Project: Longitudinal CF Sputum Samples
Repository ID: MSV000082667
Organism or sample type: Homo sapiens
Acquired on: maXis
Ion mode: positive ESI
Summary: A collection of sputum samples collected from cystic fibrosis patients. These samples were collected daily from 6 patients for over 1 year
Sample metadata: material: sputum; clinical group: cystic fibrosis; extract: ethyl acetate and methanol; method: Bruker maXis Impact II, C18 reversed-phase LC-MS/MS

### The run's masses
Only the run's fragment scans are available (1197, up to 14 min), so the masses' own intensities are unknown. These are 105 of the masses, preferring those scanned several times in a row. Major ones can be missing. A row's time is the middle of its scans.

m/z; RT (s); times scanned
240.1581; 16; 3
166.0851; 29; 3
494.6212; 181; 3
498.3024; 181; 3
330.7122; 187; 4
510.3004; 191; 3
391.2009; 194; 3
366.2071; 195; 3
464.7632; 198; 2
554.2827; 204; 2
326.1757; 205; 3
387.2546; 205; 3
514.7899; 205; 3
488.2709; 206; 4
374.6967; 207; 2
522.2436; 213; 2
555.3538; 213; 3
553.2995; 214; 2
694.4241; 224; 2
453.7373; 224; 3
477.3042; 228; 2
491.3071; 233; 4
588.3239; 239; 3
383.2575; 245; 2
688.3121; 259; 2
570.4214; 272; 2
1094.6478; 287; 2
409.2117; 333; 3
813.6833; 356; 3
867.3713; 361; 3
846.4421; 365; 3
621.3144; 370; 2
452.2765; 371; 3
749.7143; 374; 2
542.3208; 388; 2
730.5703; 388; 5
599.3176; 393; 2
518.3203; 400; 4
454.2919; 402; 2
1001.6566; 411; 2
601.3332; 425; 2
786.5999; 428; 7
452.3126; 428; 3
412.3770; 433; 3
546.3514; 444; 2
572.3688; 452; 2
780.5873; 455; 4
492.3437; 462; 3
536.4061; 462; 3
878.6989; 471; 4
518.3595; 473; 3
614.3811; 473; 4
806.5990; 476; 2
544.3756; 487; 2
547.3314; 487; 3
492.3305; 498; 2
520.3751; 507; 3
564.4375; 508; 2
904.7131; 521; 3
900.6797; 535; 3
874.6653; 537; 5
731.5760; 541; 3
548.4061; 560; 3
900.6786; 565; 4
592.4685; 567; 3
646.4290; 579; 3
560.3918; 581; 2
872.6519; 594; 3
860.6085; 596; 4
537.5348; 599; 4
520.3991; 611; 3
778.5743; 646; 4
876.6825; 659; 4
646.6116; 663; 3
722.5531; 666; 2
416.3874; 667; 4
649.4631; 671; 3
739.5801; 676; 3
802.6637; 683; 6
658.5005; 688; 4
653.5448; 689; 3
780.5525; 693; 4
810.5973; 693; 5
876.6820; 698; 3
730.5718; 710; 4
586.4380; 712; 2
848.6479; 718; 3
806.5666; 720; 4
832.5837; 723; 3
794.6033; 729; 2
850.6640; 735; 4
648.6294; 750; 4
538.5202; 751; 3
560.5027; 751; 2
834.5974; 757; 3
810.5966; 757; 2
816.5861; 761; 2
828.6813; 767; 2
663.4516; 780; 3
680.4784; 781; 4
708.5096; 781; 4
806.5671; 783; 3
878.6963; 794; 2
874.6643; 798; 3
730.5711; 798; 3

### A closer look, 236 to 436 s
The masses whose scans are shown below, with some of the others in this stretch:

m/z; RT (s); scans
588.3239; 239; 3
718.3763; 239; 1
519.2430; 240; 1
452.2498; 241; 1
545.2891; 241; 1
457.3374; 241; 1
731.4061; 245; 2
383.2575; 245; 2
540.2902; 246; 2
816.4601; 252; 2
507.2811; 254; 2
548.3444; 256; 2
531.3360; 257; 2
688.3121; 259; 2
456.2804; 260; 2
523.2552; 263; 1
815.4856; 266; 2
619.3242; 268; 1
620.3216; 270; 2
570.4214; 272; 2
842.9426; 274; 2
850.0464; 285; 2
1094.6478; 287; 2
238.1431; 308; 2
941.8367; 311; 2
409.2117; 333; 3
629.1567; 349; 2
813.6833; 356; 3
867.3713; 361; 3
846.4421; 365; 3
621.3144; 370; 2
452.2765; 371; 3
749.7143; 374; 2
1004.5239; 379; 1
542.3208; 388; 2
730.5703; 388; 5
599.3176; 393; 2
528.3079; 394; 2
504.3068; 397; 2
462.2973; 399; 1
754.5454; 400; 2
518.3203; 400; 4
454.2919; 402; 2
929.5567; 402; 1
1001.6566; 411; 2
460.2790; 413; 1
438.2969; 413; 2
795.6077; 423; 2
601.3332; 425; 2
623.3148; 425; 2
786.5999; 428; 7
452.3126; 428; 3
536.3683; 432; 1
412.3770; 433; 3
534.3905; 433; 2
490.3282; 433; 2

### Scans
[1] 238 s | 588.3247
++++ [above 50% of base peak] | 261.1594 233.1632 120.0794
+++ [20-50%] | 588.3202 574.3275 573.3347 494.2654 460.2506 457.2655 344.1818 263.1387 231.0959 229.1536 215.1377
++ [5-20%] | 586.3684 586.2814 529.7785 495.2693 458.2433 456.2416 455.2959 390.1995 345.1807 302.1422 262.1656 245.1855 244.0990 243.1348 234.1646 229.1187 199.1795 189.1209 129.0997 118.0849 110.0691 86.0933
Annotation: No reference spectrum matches. Formula: undetermined. Fragments with one fitting formula: 120.0794 C8H10N+, 118.0849 C5H12NO2+. Commonly read as 120.0794 (phenylalanine immonium), though other structures fit.

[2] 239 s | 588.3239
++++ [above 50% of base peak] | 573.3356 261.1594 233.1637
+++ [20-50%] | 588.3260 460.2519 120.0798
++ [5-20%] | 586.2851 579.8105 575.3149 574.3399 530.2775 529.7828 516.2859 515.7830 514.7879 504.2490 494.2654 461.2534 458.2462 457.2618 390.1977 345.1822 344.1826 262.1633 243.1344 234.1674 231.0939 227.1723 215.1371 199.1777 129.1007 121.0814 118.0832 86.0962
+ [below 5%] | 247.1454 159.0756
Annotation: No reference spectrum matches. Formula: undetermined. Fragments with one fitting formula: 120.0798 C8H10N+, 86.0962 C5H12N+. Commonly read as 120.0798 (phenylalanine immonium), though other structures fit.

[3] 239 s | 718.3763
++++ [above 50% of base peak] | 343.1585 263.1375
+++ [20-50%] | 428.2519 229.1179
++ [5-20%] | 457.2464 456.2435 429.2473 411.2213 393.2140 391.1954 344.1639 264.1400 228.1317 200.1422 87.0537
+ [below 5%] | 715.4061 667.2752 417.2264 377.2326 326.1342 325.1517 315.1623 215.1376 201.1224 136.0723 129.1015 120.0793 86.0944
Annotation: Likely formula C34H51N7O10 ([M+H]+, ion C34H52N7O10+).
Peak formulas, by exact mass: 87.0537 = C3H7N2O+ | 120.0793 = C8H10N+ | 129.1015 = C6H13N2O+ | 200.1422 = C14H18N+ | 201.1224 = C9H17N2O3+ | 215.1376 = C10H19N2O3+ | 228.1317 = C10H18N3O3+ | 263.1375 = C14H19N2O3+ | 325.1517 = C19H21N2O3+ | 393.2140 = C24H29N2O3+ | 428.2519 = C24H34N3O4+ | 457.2464 = C17H37N4O10+

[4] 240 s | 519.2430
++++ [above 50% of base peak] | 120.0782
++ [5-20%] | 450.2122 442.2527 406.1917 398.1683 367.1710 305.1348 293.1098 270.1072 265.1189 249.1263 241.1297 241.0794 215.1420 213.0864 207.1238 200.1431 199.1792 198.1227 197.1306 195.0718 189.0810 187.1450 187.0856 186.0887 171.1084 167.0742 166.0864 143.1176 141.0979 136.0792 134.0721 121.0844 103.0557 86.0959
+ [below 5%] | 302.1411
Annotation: Ion formula probably C25H35N4O8+. A better scan would help confirm this.
Structure candidates for C25H36N4O9 [M+H-H2O]+, most likely first: CCC(C)C(NC(=O)C(CCC(=O)O)NC(=O)C(CCC(=O)O)NC(=O)C(N)Cc1ccccc1)C(=O)O: 0.11 | something else: 0.89
Peak formulas, by exact mass: 86.0959 = C5H12N+ | 143.1176 = C7H15N2O+ | 187.0856 = C11H11N2O+ | 195.0718 = C4H11N4O5+ | 197.1306 = C15H17+ | 198.1227 = C9H16N3O2+ | 199.1792 = C11H23N2O+ | 200.1431 = C14H18N+ | 213.0864 = C9H13N2O4+ | 215.1420 = C15H19O+ | 241.0794 = C10H13N2O5+ | 249.1263 = C18H17O+ | 270.1072 = C11H16N3O5+ | 293.1098 = C14H17N2O5+ | 305.1348 = C17H21O5+ | 367.1710 = C19H27O7+ | 398.1683 = C21H24N3O5+ | 406.1917 = C20H28N3O6+

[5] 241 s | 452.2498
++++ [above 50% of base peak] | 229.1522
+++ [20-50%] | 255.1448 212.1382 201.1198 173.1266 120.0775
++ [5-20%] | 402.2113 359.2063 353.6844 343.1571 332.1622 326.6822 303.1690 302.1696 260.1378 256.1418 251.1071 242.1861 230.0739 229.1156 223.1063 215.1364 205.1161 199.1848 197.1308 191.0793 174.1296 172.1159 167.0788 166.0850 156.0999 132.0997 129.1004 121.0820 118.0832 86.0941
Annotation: Ion formula probably C20H38NO10+. The call may need more than this one scan.

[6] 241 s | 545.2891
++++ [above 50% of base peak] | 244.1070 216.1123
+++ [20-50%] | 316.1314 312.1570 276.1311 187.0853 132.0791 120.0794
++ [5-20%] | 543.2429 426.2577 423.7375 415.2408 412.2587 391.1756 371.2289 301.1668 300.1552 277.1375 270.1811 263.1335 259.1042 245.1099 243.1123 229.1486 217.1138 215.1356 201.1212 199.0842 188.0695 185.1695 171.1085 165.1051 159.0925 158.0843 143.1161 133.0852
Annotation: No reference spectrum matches. Formula: undetermined. Fragments with one fitting formula: 133.0852 C6H13O3+, 132.0791 C9H10N+, 120.0794 C8H10N+. Commonly read as 120.0794 (phenylalanine immonium), though other structures fit.

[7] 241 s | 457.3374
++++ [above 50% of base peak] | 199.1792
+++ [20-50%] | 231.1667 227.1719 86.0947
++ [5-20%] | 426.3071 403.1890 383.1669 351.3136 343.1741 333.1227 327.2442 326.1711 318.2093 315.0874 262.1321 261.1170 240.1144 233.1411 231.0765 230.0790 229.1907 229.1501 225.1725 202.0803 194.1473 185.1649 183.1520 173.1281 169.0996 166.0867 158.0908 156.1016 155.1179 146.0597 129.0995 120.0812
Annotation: Ion formula probably C23H45N4O5+. A better scan would help confirm this.
Peak formulas, by exact mass: 86.0947 = C5H12N+ | 146.0597 = C9H8NO+ | 156.1016 = C8H14NO2+ | 158.0908 = C6H12N3O2+ | 169.0996 = C13H13+ | 173.1281 = C8H17N2O2+ | 194.1473 = C7H20N3O3+ | 199.1792 = C11H23N2O+ | 202.0803 = C7H12N3O4+ | 229.1907 = C12H25N2O2+ | 230.0790 = C13H12NO3+ | 261.1170 = C9H17N4O5+

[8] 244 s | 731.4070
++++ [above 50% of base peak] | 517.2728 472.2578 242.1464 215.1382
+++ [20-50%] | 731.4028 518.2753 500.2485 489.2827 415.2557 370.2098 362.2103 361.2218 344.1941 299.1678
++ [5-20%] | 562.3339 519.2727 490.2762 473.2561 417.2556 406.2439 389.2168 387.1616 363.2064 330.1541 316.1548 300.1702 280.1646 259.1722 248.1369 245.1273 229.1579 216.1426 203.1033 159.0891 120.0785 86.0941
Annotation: Likely formula C35H54N8O9 ([M+H]+, ion C35H55N8O9+). Class: Polypeptides.
Peak formulas, by exact mass: 203.1033 = C9H11N6+ | 215.1382 = C10H19N2O3+ | 229.1579 = C16H21O+ | 245.1273 = C14H17N2O2+ | 248.1369 = C13H18N3O2+ | 344.1941 = C19H26N3O3+ | 370.2098 = C21H28N3O3+ | 500.2485 = C25H34N5O6+ | 731.4028 = precursor

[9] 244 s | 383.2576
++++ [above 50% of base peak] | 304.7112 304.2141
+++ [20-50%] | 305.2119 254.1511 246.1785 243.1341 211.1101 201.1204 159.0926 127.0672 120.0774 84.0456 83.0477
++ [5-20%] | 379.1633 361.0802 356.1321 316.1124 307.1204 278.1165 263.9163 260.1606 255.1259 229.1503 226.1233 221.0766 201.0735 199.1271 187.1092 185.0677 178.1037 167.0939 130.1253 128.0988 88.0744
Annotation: Ion formula probably C25H35O3+. Some main peaks are unassigned, so the spectrum may be mixed.

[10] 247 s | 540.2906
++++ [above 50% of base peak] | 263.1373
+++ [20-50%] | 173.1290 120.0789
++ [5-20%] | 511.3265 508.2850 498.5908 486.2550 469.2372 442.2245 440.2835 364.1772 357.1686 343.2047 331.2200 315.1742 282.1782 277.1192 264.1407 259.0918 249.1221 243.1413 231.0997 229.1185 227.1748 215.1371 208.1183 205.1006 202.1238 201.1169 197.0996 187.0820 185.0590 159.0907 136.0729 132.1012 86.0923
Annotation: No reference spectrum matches. Formula: undetermined. Mass differences fit 3 H2O to 486.2550. Fragments with one fitting formula: 132.1012 C6H14NO2+.

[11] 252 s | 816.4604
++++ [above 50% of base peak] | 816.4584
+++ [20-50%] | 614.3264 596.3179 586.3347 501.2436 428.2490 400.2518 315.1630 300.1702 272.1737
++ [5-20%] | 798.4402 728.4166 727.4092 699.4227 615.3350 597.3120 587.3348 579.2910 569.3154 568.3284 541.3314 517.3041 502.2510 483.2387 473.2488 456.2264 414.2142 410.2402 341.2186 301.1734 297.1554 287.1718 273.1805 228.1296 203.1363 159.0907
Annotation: Ion formula probably C39H62N9O10+.
Peak formulas, by exact mass: 159.0907 = C10H11N2+ | 272.1737 = C16H22N3O+ | 586.3347 = C33H48NO8+ | 727.4092 = C36H55N8O8+ loss of C3H7NO2 | 798.4402 = C39H60N9O9+ loss of H2O | 816.4584 = precursor

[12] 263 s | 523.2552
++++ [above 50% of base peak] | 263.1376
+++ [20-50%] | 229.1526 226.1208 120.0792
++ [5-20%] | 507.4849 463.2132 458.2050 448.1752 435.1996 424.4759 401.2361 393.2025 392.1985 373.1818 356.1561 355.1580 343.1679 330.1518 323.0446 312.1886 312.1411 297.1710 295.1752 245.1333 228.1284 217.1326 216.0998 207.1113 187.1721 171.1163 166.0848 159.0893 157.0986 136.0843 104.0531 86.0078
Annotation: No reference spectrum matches. Formula: undetermined. Fragments with one fitting formula: 171.1163 C13H15+, 120.0792 C8H10N+. Commonly read as 120.0792 (phenylalanine immonium), though other structures fit.

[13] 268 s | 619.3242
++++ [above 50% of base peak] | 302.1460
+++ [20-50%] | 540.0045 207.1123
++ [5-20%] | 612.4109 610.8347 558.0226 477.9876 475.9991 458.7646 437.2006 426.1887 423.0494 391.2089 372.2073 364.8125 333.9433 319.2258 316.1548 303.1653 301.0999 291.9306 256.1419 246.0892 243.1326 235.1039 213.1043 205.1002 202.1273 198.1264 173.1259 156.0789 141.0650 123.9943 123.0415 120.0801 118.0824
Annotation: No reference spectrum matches. Formula: undetermined. Fragments with one fitting formula: 156.0789 C11H10N+, 120.0801 C8H10N+.

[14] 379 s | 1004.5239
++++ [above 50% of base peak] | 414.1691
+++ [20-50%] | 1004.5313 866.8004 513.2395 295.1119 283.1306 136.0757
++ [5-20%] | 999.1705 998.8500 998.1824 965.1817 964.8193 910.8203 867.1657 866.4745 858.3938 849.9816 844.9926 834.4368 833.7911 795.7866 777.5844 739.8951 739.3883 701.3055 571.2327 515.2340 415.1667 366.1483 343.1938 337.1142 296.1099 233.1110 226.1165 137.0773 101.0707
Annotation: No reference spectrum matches. Formula: undetermined. Fragments with one fitting formula: 136.0757 C8H10NO+, 101.0707 C4H9N2O+. Commonly read as 136.0757 (tyrosine immonium), though other structures fit.

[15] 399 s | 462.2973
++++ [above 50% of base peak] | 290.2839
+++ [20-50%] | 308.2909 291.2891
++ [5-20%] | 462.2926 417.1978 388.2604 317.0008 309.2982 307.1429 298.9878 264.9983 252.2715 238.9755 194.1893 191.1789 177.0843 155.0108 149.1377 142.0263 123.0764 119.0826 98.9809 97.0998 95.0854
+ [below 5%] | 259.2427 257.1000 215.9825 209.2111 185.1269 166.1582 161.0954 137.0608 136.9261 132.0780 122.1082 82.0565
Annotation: Composition C23H45NO6P+; not identified further. Class: Glycerophospholipids.
Peak formulas, by exact mass: 95.0854 = C7H11+ | 97.0998 = C7H13+ | 142.0263 = C2H9NO4P+ | 161.0954 = C11H13O+ | 166.1582 = C11H20N+ | 191.1789 = C14H23+ | 194.1893 = C13H24N+ | 290.2839 = C20H36N+ | 308.2909 = C20H38NO+ | 388.2604 = C20H39NO4P+ loss of C3H6O2 | 462.2926 = precursor

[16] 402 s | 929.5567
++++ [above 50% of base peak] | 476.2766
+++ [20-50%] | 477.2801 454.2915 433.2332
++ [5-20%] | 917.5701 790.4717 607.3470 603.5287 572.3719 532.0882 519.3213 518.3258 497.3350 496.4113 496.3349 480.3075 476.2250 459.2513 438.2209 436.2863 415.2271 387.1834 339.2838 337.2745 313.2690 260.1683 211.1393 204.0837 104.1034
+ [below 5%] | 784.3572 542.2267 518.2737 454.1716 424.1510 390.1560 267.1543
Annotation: Tentatively the lipid LPE 16:0 (C21H44NO7P, [2M+Na]+). This ion alone may not settle the call.
Peak formulas, by exact mass: 211.1393 = C9H20N2NaO2+ | 339.2838 = C19H40NaO3+ | 790.4717 = C40H74NO10P2+

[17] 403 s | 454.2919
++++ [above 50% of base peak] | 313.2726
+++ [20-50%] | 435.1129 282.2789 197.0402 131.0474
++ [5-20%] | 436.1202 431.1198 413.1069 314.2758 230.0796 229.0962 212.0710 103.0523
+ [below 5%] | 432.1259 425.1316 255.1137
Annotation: Appears at about the same time as scan 16, and together they fit one molecule, C21H44NO7P, as [2M+Na]+ there and [M+H]+ here. lysophosphatidylethanolamine; LPE 16:0; C21H44NO7P; [M+H]+. The spectrum gives chain length, not branching or attachment site.
Peak formulas, by exact mass: 131.0474 = C9H7O+ | 229.0962 = C11H18O3P+ | 313.2726 = C19H37O3+

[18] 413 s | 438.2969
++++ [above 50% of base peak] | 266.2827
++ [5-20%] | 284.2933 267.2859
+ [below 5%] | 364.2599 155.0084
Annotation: LPE O-16:1, C21H44NO6P, [M+H]+ (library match). The chain is known only by its carbons and double bonds. (ether lysophosphatidylethanolamine).
Peak formulas, by exact mass: 155.0084 = C3H8O5P+ | 266.2827 = C18H36N+ | 284.2933 = C18H38NO+ | 364.2599 = C18H39NO4P+ loss of C3H6O2

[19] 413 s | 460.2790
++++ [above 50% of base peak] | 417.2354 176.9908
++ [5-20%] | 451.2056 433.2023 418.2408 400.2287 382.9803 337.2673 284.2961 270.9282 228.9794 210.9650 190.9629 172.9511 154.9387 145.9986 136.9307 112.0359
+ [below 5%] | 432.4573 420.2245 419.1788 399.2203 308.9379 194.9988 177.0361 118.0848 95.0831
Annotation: Comes out with scan 18, and the two masses fit one molecule, C21H44NO6P, as [M+H]+ there and [M+Na]+ here. That would make the ion C21H44NNaO6P+.
Peak formulas, by exact mass: 112.0359 = C3H7NNaO2+ | 118.0848 = C5H12NO2+ | 145.9986 = C4H5NO3P+ | 176.9908 = C3H7NaO5P+ | 337.2673 = C19H38NaO3+ | 417.2354 = C19H39NaO6P+ loss of C2H5N

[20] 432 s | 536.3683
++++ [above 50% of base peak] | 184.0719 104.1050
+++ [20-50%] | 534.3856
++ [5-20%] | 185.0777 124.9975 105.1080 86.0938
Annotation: [M+H]+ of LPC 19:1, C27H54NO7P (rule-based lipid annotation).

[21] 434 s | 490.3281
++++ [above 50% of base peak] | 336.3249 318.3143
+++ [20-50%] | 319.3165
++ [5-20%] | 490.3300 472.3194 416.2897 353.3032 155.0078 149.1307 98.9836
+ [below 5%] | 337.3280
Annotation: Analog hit: LPE O-18:2 | [M+H]+ | delta +26.0157 | +C2H2. Likely C25H48NO6P, observed as [M+H]+. The scaffold is a hypothesis.
Peak formulas, by exact mass: 98.9836 = H4O4P+ | 149.1307 = C11H17+ | 318.3143 = C22H40N+ | 336.3249 = C22H42NO+ | 416.2897 = C22H43NO4P+ loss of C3H6O2 | 490.3300 = precursor

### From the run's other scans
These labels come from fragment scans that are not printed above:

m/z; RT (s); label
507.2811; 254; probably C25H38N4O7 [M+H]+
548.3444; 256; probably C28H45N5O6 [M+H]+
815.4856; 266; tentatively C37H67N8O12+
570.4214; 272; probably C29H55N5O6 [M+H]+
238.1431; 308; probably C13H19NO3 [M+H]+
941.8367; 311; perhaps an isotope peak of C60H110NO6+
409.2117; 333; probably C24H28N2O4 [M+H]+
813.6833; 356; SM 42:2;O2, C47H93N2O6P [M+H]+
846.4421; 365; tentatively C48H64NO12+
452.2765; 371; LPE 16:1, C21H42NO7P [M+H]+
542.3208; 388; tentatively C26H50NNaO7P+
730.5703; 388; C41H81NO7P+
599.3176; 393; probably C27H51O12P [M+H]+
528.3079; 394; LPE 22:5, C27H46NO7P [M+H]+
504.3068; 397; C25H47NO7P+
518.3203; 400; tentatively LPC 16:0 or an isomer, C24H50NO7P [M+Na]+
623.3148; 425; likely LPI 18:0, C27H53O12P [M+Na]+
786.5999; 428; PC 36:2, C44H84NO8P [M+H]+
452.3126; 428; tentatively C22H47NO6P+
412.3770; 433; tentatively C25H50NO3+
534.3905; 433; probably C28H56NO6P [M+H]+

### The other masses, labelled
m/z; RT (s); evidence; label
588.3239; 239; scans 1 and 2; no label
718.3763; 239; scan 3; probably C34H51N7O10 [M+H]+
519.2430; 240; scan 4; tentatively C25H35N4O8+
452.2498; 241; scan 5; tentatively C20H38NO10+
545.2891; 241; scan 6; no label
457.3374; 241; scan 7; tentatively C23H45N4O5+
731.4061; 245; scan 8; probably C35H54N8O9 [M+H]+
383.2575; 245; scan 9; tentatively C25H35O3+ (the spectrum may be mixed)
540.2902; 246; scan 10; no label
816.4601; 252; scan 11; tentatively C39H62N9O10+
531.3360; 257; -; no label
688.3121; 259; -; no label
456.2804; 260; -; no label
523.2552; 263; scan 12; no label
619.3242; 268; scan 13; no label
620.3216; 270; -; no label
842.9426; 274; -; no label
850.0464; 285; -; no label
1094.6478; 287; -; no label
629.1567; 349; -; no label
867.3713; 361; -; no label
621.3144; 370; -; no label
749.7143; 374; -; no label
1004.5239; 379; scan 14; no label
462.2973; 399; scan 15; C23H45NO6P+
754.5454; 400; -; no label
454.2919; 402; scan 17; LPE 16:0, C21H44NO7P [M+H]+
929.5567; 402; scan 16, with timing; probably [2M+Na]+ of the molecule that gives 454.2919 (LPE 16:0)
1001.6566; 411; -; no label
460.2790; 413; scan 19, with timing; probably [M+Na]+ of the molecule that gives 438.2969 (putatively LPE O-16:1)
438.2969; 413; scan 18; putatively LPE O-16:1, C21H44NO6P [M+H]+
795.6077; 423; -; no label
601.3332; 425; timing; probably [M+H]+ of the molecule that gives 623.3148 (likely LPI 18:0)
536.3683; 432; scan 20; LPC 19:1, C27H54NO7P [M+H]+
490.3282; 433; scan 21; probably C25H48NO6P [M+H]+

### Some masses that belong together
- At 402 s, 2 masses probably come from one molecule, LPE 16:0 (C21H44NO7P): 454.2919 [M+H]+ and 929.5567 [2M+Na]+.
- At 413 s, 2 masses probably come from one molecule, putatively LPE O-16:1 (C21H44NO6P): 438.2969 [M+H]+ and 460.2790 [M+Na]+.
- At 425 s, 2 masses probably come from one molecule, likely LPI 18:0 (C27H53O12P): 623.3148 [M+Na]+ and 601.3332 [M+H]+.